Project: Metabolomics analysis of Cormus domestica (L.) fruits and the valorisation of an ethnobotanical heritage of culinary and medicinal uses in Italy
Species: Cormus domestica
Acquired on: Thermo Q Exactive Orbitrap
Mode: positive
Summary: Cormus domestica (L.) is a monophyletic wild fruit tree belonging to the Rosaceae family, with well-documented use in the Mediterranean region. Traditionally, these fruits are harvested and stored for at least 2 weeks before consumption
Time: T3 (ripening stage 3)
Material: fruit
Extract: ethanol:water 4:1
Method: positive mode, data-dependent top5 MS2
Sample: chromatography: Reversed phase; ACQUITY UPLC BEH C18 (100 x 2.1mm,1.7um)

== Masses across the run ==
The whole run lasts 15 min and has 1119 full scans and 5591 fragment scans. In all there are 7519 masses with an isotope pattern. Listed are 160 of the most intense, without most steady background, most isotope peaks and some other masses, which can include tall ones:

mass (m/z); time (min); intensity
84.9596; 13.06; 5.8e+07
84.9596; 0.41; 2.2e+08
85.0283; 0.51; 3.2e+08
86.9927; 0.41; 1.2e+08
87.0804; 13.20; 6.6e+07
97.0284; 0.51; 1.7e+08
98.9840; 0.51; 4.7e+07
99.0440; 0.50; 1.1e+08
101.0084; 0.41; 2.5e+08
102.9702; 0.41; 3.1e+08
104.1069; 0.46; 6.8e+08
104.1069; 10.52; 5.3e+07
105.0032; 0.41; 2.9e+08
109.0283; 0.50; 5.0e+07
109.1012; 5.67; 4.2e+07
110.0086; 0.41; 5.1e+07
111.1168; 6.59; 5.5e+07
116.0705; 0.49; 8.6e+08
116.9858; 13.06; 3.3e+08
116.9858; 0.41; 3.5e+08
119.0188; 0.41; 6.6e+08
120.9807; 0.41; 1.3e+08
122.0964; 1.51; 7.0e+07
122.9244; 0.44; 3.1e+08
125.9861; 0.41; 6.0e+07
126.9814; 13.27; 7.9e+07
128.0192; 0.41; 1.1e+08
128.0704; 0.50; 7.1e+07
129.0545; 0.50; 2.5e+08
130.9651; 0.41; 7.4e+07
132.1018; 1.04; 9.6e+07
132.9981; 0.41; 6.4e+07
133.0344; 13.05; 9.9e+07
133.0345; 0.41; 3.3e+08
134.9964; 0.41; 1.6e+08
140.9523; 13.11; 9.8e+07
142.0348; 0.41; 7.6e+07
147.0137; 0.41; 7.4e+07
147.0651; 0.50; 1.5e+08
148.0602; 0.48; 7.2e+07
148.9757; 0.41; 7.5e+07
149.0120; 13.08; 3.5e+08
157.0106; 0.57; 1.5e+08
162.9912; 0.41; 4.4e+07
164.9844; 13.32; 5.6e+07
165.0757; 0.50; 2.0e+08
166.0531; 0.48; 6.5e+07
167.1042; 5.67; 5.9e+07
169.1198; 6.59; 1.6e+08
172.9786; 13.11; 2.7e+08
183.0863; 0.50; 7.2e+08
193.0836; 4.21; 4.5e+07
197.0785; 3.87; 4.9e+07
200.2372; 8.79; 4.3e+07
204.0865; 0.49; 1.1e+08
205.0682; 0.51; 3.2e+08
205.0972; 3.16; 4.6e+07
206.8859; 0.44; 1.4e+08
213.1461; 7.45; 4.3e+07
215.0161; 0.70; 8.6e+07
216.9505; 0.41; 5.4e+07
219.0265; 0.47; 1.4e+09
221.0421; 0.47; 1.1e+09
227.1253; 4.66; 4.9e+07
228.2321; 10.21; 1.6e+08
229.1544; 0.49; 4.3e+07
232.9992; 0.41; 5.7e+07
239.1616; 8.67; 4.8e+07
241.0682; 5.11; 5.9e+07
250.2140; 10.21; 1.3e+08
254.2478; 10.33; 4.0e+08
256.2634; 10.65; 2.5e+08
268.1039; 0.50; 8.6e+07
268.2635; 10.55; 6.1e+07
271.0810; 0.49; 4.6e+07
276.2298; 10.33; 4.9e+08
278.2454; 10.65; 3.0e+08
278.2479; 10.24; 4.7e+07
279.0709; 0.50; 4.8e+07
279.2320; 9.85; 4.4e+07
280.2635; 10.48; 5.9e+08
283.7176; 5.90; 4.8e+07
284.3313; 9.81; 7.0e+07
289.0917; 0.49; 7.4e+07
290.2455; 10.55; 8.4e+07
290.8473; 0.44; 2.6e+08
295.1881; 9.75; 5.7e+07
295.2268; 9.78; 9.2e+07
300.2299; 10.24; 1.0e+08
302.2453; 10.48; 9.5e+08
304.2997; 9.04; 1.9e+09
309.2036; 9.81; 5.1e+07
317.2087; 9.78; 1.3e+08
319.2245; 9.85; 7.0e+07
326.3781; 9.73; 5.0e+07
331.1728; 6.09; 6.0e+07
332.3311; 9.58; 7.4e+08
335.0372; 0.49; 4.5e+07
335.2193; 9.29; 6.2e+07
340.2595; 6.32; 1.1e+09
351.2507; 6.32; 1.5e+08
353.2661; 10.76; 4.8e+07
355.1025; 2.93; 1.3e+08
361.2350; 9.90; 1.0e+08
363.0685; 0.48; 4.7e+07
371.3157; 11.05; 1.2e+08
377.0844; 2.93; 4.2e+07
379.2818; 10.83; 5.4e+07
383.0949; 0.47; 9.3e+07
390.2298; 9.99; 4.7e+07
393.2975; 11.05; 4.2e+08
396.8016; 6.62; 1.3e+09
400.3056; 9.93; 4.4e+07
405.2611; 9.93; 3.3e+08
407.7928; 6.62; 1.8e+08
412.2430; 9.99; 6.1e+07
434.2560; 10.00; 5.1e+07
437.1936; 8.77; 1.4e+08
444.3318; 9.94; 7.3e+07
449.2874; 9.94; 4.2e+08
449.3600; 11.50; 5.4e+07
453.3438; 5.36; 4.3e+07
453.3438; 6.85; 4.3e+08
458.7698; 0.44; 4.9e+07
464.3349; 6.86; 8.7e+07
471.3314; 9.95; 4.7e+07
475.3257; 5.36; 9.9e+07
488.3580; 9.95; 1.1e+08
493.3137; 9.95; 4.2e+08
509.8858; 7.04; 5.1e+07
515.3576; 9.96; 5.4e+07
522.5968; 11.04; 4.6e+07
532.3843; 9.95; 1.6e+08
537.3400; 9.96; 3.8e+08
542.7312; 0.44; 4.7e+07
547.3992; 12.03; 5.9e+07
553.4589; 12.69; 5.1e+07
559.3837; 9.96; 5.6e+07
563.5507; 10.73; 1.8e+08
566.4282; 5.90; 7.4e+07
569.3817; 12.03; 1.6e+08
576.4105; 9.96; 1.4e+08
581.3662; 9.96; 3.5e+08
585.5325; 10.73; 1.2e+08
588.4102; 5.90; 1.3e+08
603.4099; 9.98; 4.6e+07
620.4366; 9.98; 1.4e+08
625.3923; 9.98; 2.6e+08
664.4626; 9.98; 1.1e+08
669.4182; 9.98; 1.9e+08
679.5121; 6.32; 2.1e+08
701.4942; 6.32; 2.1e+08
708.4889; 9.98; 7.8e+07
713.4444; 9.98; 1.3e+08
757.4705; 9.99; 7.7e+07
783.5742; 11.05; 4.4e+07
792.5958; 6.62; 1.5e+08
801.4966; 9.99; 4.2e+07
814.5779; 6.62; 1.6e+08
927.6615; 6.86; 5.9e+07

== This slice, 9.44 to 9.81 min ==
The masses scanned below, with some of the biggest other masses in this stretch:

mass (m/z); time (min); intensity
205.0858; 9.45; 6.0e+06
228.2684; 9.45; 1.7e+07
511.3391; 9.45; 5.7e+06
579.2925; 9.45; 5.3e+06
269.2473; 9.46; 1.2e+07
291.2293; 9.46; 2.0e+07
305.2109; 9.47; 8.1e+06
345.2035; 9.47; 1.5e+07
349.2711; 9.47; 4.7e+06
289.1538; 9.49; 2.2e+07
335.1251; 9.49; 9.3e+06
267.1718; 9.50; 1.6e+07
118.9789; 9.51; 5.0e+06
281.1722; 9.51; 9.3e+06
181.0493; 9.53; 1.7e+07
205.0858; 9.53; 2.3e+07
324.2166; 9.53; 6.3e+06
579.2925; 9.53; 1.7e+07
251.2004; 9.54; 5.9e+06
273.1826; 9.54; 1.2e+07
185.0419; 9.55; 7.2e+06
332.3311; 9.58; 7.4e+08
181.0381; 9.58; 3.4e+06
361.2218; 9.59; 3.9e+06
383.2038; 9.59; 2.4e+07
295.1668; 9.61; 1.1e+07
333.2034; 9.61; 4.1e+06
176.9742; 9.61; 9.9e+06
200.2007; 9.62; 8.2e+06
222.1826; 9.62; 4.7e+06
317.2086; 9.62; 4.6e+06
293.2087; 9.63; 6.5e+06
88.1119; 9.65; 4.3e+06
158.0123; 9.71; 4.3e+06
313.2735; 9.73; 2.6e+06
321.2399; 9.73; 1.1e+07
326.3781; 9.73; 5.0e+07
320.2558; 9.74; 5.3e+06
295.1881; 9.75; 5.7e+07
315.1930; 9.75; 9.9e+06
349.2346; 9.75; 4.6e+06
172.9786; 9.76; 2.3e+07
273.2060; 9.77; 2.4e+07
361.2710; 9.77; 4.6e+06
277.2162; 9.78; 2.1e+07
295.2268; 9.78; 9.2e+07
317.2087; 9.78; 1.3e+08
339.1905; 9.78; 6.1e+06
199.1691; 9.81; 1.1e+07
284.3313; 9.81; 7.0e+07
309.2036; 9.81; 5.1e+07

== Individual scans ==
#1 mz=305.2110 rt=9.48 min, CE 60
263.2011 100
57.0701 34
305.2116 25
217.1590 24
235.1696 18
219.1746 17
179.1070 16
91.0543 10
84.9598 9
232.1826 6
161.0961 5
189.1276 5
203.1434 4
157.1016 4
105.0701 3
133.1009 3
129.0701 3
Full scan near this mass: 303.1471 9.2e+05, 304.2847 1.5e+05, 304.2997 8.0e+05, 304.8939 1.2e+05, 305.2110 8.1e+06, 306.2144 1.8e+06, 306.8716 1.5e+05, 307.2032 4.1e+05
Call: Composition C19H29O3+; not identified further.
Annotated peaks: 57.0701: C4H9+ | 91.0543: C7H7+ | 161.0961: C11H13O+ | 179.1070: C11H15O2+ | 189.1276: C13H17O+ | 203.1434: C14H19O+ | 217.1590: C15H21O+ (C4H8O2 lost) | 219.1746: C15H23O+ (C4H6O2 lost) | 235.1696: C15H23O2+ (C4H6O lost) | 263.2011: C17H27O2+ (C2H2O lost) | 305.2116: precursor

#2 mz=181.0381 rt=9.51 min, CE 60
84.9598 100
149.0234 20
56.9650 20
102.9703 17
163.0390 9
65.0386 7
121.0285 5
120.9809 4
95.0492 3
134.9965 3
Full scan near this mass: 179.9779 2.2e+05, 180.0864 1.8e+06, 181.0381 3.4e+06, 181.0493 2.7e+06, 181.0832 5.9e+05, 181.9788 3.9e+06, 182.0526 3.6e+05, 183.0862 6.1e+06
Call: Likely inorganic or metal-containing ion. The spectrum may be mixed.

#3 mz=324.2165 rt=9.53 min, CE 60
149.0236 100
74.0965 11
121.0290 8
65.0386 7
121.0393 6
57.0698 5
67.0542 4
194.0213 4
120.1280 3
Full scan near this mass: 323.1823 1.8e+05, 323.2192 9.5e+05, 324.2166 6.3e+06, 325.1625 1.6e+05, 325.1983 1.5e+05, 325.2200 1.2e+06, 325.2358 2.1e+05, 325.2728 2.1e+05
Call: Composition C18H30NO4+; not identified further.
Annotated peaks: 57.0698: C4H9+ | 65.0386: C5H5+ | 67.0542: C5H7+ | 121.0290: C7H5O2+ | 149.0236: C8H5O3+

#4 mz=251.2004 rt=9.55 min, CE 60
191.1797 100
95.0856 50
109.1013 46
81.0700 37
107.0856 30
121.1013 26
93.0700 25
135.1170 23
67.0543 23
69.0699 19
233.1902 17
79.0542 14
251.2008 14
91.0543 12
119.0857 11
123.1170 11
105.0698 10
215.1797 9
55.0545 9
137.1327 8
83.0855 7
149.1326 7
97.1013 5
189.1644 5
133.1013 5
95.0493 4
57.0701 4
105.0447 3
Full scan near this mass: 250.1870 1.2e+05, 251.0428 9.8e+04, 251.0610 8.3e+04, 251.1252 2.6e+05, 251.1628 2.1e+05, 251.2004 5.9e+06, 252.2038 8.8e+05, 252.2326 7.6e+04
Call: Putatively Sclareolide (C16H26O2, [M+H]+): CC1(C)CCCC2(C)C1CCC1(C)OC(=O)CC12.
Annotated peaks: 55.0545: C4H7+ | 57.0701: C4H9+ | 67.0543: C5H7+ | 69.0699: C5H9+ | 79.0542: C6H7+ | 81.0700: C6H9+ | 83.0855: C6H11+ | 91.0543: C7H7+ | 93.0700: C7H9+ | 95.0856: C7H11+ | 97.1013: C7H13+ | 105.0698: C8H9+ | 107.0856: C8H11+ | 109.1013: C8H13+ | 119.0857: C9H11+ | 121.1013: C9H13+ | 123.1170: C9H15+ | 133.1013: C10H13+ | 135.1170: C10H15+ | 137.1327: C10H17+ | 149.1326: C11H17+ | 189.1644: C14H21+ (C2H6O2 lost) | 191.1797: C14H23+ (C2H4O2 lost) | 215.1797: C16H23+ (2 H2O lost) | 233.1902: C16H25O+ (H2O lost) | 251.2008: precursor

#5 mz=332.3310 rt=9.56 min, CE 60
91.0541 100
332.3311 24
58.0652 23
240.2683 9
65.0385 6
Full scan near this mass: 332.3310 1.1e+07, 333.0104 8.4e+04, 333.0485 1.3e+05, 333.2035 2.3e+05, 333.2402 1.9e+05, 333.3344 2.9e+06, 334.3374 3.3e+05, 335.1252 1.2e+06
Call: Benzyl-dimethyl-tetradecylammonium, CCCCCCCCCCCCCC[N+](C)(C)Cc1ccccc1 or a close isomer (C23H42N, [M]+).
Annotated peaks: 58.0652: C3H8N+ | 65.0385: C5H5+ | 91.0541: C7H7+ | 240.2683: C16H34N+ (C7H8 lost) | 332.3311: precursor

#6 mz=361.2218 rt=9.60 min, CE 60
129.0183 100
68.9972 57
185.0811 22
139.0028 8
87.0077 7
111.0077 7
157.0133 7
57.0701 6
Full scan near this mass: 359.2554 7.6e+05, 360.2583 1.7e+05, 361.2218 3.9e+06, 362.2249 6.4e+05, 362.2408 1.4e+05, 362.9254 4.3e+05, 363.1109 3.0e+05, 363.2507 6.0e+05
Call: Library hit: Tributyl citrate; C18H32O7; [M+H]+; CCCCOC(=O)CC(O)(CC(=O)OCCCC)C(=O)OCCCC.
Annotated peaks: 57.0701: C4H9+ | 68.9972: C3HO2+ | 87.0077: C3H3O3+ | 111.0077: C5H3O3+ | 129.0183: C5H5O4+ | 157.0133: C6H5O5+ | 185.0811: C9H13O4+

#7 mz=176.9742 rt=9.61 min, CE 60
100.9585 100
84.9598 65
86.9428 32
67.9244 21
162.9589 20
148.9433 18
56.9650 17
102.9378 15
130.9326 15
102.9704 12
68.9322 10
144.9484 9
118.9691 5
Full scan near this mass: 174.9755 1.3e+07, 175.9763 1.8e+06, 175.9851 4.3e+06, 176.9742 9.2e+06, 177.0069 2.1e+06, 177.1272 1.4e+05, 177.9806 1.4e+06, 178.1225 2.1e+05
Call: Likely inorganic or metal-containing ion.

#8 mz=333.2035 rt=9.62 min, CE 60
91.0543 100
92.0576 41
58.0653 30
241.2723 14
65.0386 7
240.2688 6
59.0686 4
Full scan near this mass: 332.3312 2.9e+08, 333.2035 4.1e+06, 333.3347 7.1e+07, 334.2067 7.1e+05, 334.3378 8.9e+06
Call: Likely formula C18H30O4 ([M+Na]+, ion C18H30NaO4+).
Annotated peaks: 65.0386: C5H5+ | 91.0543: C7H7+

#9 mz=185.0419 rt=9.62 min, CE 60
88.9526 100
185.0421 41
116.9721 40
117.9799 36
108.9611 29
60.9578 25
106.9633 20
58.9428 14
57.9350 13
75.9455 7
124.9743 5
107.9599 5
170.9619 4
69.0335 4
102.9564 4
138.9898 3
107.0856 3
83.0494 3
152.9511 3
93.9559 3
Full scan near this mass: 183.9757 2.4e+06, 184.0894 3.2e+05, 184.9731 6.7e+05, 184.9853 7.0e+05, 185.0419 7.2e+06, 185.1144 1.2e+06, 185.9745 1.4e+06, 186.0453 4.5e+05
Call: Likely inorganic or metal-containing ion.

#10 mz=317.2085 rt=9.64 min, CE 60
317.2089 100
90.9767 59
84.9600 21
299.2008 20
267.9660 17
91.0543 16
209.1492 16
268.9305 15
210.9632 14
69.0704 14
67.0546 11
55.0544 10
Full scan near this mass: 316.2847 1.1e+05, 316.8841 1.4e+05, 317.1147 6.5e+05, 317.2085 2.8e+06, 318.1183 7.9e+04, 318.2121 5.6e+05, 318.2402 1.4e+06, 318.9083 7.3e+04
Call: Composition C18H30NaO3+; not identified further. Another ion of the same compound would help confirm this.

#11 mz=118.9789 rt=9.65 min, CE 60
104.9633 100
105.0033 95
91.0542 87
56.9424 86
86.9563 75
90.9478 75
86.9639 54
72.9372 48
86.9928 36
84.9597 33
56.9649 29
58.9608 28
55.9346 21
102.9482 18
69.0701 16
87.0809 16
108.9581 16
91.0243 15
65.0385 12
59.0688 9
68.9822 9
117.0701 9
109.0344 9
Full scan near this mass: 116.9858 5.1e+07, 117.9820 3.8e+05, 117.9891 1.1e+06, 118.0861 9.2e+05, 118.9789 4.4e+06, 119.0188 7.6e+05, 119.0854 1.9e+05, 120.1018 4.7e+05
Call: Losses from the precursor: C2H4 to 90.9478, C2H6O to 72.9372. No formula scored well. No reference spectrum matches.

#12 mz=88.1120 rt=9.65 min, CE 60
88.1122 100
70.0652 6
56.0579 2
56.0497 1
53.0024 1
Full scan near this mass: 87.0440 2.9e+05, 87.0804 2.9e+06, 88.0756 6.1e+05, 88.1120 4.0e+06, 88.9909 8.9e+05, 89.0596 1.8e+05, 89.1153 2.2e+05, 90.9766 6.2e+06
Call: Tentative composition C5H14N+. This scan alone may not settle the call.

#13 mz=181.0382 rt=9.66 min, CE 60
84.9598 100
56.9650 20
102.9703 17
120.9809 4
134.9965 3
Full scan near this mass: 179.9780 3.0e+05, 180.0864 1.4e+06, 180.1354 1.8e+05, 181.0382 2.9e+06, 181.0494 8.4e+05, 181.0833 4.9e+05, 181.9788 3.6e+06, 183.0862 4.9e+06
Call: Likely inorganic or metal-containing ion.

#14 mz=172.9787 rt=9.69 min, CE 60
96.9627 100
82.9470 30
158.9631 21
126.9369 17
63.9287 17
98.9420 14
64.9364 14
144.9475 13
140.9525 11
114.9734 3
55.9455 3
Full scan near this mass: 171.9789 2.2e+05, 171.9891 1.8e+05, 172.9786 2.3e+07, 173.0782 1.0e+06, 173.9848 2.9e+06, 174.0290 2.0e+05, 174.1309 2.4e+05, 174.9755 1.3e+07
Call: Likely inorganic or metal-containing ion.

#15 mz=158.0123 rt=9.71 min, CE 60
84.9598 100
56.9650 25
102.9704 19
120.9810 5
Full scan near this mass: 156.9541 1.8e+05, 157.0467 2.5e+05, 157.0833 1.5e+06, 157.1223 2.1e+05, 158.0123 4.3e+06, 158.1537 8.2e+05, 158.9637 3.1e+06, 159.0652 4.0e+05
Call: Reads as calcium adduct ion (CaC4H8NO3+).

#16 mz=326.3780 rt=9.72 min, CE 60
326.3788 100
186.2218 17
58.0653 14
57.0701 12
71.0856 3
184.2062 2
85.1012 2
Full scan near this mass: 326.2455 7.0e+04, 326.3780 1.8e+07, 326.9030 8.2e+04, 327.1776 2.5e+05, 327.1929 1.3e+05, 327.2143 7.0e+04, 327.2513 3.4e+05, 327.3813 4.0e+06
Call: Composition C22H48N+; not identified further. Likely class: Organonitrogen compounds.
Annotated peaks: 57.0701: C4H9+ | 58.0653: C3H8N+ | 71.0856: C5H11+ | 85.1012: C6H13+ | 184.2062: C12H26N+ | 186.2218: C12H28N+ | 326.3788: precursor

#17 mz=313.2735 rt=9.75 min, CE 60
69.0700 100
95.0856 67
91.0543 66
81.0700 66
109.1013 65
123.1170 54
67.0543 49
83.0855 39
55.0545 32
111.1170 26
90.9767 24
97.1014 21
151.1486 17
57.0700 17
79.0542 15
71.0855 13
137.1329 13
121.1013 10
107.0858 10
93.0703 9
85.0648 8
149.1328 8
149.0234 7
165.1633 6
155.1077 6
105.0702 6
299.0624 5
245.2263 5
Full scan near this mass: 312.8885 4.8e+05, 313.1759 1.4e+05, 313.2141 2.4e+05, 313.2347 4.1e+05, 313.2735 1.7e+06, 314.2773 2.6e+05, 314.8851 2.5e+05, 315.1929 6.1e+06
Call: Composition C19H37O3+; not identified further.
Annotated peaks: 55.0545: C4H7+ | 57.0700: C4H9+ | 67.0543: C5H7+ | 69.0700: C5H9+ | 71.0855: C5H11+ | 79.0542: C6H7+ | 81.0700: C6H9+ | 83.0855: C6H11+ | 85.0648: C5H9O+ | 91.0543: C7H7+ | 93.0703: C7H9+ | 95.0856: C7H11+ | 97.1014: C7H13+ | 105.0702: C8H9+ | 107.0858: C8H11+ | 109.1013: C8H13+ | 111.1170: C8H15+ | 121.1013: C9H13+ | 123.1170: C9H15+ | 137.1329: C10H17+ | 149.1328: C11H17+ | 151.1486: C11H19+ | 155.1077: C9H15O2+ | 165.1633: C12H21+ | 245.2263: C18H29+

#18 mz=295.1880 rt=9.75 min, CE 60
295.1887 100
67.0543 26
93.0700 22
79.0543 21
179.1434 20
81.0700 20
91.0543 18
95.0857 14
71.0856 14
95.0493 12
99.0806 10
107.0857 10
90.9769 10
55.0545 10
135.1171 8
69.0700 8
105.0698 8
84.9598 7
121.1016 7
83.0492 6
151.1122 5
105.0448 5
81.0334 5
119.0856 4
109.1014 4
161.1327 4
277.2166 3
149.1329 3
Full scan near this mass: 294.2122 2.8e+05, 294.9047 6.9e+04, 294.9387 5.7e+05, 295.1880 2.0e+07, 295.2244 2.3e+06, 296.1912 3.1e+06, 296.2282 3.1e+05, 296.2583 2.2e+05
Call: Likely formula C15H28O4 ([M+Na]+, ion C15H28NaO4+). Likely class: Fatty Acyls. Another ion of the same compound would help confirm this.
Annotated peaks: 55.0545: C4H7+ | 67.0543: C5H7+ | 69.0700: C5H9+ | 71.0856: C5H11+ | 79.0543: C6H7+ | 81.0334: C5H5O+ | 81.0700: C6H9+ | 83.0492: C5H7O+ | 91.0543: C7H7+ | 93.0700: C7H9+ | 95.0493: C6H7O+ | 95.0857: C7H11+ | 99.0806: C6H11O+ | 105.0698: C8H9+ | 107.0857: C8H11+ | 109.1014: C8H13+ | 119.0856: C9H11+ | 121.1016: C9H13+ | 135.1171: C10H15+ | 149.1329: C11H17+ | 151.1122: C10H15O+ | 161.1327: C12H17+ | 179.1434: C12H19O+ | 295.1887: precursor

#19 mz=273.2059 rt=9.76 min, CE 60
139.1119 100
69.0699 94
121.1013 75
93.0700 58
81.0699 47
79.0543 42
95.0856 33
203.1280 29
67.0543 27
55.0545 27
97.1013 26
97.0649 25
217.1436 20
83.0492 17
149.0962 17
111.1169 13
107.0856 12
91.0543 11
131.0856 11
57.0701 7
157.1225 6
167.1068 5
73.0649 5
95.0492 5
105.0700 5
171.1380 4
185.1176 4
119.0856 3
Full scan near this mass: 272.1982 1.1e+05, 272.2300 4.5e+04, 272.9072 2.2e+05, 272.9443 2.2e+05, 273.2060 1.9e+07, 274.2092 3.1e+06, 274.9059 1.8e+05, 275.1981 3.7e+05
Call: Appears at about the same time as scan 18, and together they fit one molecule, C15H28O4, as [M+Na]+ there and [M+H]+ here. So this ion is probably C15H29O4+.
Annotated peaks: 55.0545: C4H7+ | 57.0701: C4H9+ | 67.0543: C5H7+ | 69.0699: C5H9+ | 73.0649: C4H9O+ | 79.0543: C6H7+ | 81.0699: C6H9+ | 83.0492: C5H7O+ | 91.0543: C7H7+ | 93.0700: C7H9+ | 95.0492: C6H7O+ | 95.0856: C7H11+ | 97.0649: C6H9O+ | 97.1013: C7H13+ | 105.0700: C8H9+ | 107.0856: C8H11+ | 111.1169: C8H15+ | 121.1013: C9H13+ | 131.0856: C10H11+ | 139.1119: C9H15O+ | 149.0962: C10H13O+ | 157.1225: C9H17O2+ | 171.1380: C10H19O2+ | 185.1176: C10H17O3+ (C5H12O lost) | 203.1280: C10H19O4+ (C5H10 lost) | 217.1436: C11H21O4+ (C4H8 lost)
Possible structures for C15H28O4 [M+H]+ (probability): 10-O-butyl 1-O-methyl decanedioate, CCCCOC(=O)CCCCCCCCC(=O)OC, p=0.48 | not listed, p=0.52

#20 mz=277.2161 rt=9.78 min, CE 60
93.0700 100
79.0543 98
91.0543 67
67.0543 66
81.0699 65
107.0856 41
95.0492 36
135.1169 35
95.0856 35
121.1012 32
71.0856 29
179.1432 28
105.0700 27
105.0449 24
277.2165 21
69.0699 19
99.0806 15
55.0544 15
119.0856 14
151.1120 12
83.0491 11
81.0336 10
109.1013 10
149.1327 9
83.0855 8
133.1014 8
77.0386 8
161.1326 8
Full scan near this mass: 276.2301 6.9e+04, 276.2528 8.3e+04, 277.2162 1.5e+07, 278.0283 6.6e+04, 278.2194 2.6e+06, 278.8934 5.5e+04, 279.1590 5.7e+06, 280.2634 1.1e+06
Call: Composition C18H29O2+; not identified further.
Annotated peaks: 55.0544: C4H7+ | 67.0543: C5H7+ | 69.0699: C5H9+ | 71.0856: C5H11+ | 77.0386: C6H5+ | 79.0543: C6H7+ | 81.0336: C5H5O+ | 81.0699: C6H9+ | 83.0491: C5H7O+ | 83.0855: C6H11+ | 91.0543: C7H7+ | 93.0700: C7H9+ | 95.0492: C6H7O+ | 95.0856: C7H11+ | 99.0806: C6H11O+ | 105.0700: C8H9+ | 107.0856: C8H11+ | 109.1013: C8H13+ | 119.0856: C9H11+ | 121.1012: C9H13+ | 133.1014: C10H13+ | 135.1169: C10H15+ | 149.1327: C11H17+ | 151.1120: C10H15O+ | 161.1326: C12H17+ | 179.1432: C12H19O+ (C6H10O lost) | 277.2165: precursor

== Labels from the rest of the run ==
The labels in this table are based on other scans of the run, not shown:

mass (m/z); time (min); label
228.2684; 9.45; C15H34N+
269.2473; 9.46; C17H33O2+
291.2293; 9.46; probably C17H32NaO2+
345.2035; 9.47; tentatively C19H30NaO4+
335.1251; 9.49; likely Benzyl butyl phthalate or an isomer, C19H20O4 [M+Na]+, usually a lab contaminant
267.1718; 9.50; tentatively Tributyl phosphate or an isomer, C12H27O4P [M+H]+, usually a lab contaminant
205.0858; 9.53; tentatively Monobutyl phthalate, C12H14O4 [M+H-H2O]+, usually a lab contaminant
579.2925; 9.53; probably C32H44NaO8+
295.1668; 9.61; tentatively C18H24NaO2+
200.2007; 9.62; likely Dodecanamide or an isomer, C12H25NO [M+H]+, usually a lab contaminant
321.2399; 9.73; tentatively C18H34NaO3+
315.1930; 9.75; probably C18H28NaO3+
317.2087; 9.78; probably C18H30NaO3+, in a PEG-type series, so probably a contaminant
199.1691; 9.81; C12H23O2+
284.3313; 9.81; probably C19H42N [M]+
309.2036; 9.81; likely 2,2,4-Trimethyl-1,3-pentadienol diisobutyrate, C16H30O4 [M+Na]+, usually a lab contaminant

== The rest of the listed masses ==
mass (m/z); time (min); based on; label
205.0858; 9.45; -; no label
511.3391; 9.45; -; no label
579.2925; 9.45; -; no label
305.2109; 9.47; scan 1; C19H29O3+
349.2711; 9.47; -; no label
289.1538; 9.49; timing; probably [M+Na]+ of the molecule that gives 267.1718 (tentatively Tributyl phosphate or an isomer), usually a lab contaminant
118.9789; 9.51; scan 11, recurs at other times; no label (perhaps background, or a peak's tail)
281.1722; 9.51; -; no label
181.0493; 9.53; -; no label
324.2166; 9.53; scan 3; C18H30NO4+
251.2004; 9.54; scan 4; putatively Sclareolide, C16H26O2 [M+H]+
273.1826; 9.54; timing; probably [M+Na]+ of the molecule that gives 251.2004 (putatively Sclareolide)
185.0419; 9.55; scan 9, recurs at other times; probably an inorganic or metal-containing ion (perhaps background, or a peak's tail)
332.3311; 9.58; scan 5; Benzyl-dimethyl-tetradecylammonium or an isomer, C23H42N [M]+, usually a lab contaminant
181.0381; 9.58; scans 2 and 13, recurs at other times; probably an inorganic or metal-containing ion (perhaps background, or a peak's tail)
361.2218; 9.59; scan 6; putatively Tributyl citrate, C18H32O7 [M+H]+, usually a lab contaminant
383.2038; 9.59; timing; probably [M+Na]+ of the molecule that gives 361.2218 (putatively Tributyl citrate), usually a lab contaminant
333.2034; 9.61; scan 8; probably C18H30O4 [M+Na]+
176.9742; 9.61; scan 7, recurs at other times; probably an inorganic or metal-containing ion (perhaps background, or a peak's tail)
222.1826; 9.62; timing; probably [M+Na]+ of the molecule that gives 200.2007 (likely Dodecanamide or an isomer), usually a lab contaminant
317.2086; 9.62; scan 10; probably C18H30NaO3+, in a PEG-type series, so probably a contaminant
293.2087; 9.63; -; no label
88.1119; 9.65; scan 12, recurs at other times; tentatively C5H14N+ (perhaps background, or a peak's tail)
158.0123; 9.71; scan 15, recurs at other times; probably a calcium adduct ion (perhaps background, or a peak's tail)
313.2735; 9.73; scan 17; C19H37O3+
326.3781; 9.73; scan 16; C22H48N+
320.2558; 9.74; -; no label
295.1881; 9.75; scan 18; probably C15H28O4 [M+Na]+
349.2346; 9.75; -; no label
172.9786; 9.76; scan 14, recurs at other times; probably an inorganic or metal-containing ion (perhaps background, or a peak's tail)
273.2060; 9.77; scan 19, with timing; probably [M+H]+ of the molecule that gives 295.1881 (C15H28O4)
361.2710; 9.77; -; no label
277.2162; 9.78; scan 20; C18H29O2+
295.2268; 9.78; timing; probably [M+H]+ of the molecule that gives 317.2087 (C18H30O3), in a PEG-type series, so probably a contaminant
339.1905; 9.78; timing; probably [M+2Na-H]+ of the molecule that gives 317.2087 (C18H30O3), in a PEG-type series, so probably a contaminant

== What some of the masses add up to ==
- At 9.50 min, 2 masses probably come from one molecule, tentatively Tributyl phosphate or an isomer (C12H27O4P), usually a lab contaminant: 267.1718 [M+H]+ and 289.1538 [M+Na]+.
- At 9.54 min, 2 masses probably come from one molecule, putatively Sclareolide (C16H26O2): 251.2004 [M+H]+ and 273.1826 [M+Na]+.
- At 9.59 min, 2 masses probably come from one molecule, putatively Tributyl citrate (C18H32O7), usually a lab contaminant: 361.2218 [M+H]+ and 383.2038 [M+Na]+.
- At 9.62 min, 2 masses probably come from one molecule, likely Dodecanamide or an isomer (C12H25NO), usually a lab contaminant: 200.2007 [M+H]+ and 222.1826 [M+Na]+.
- At 9.75 min, 2 masses probably come from one molecule, C15H28O4: 295.1881 [M+Na]+ and 273.2060 [M+H]+.
- At 9.78 min, 3 masses probably come from one molecule, C18H30O3, in a PEG-type series, so probably a contaminant: 317.2087 [M+Na]+, 295.2268 [M+H]+ and 339.1905 [M+2Na-H]+.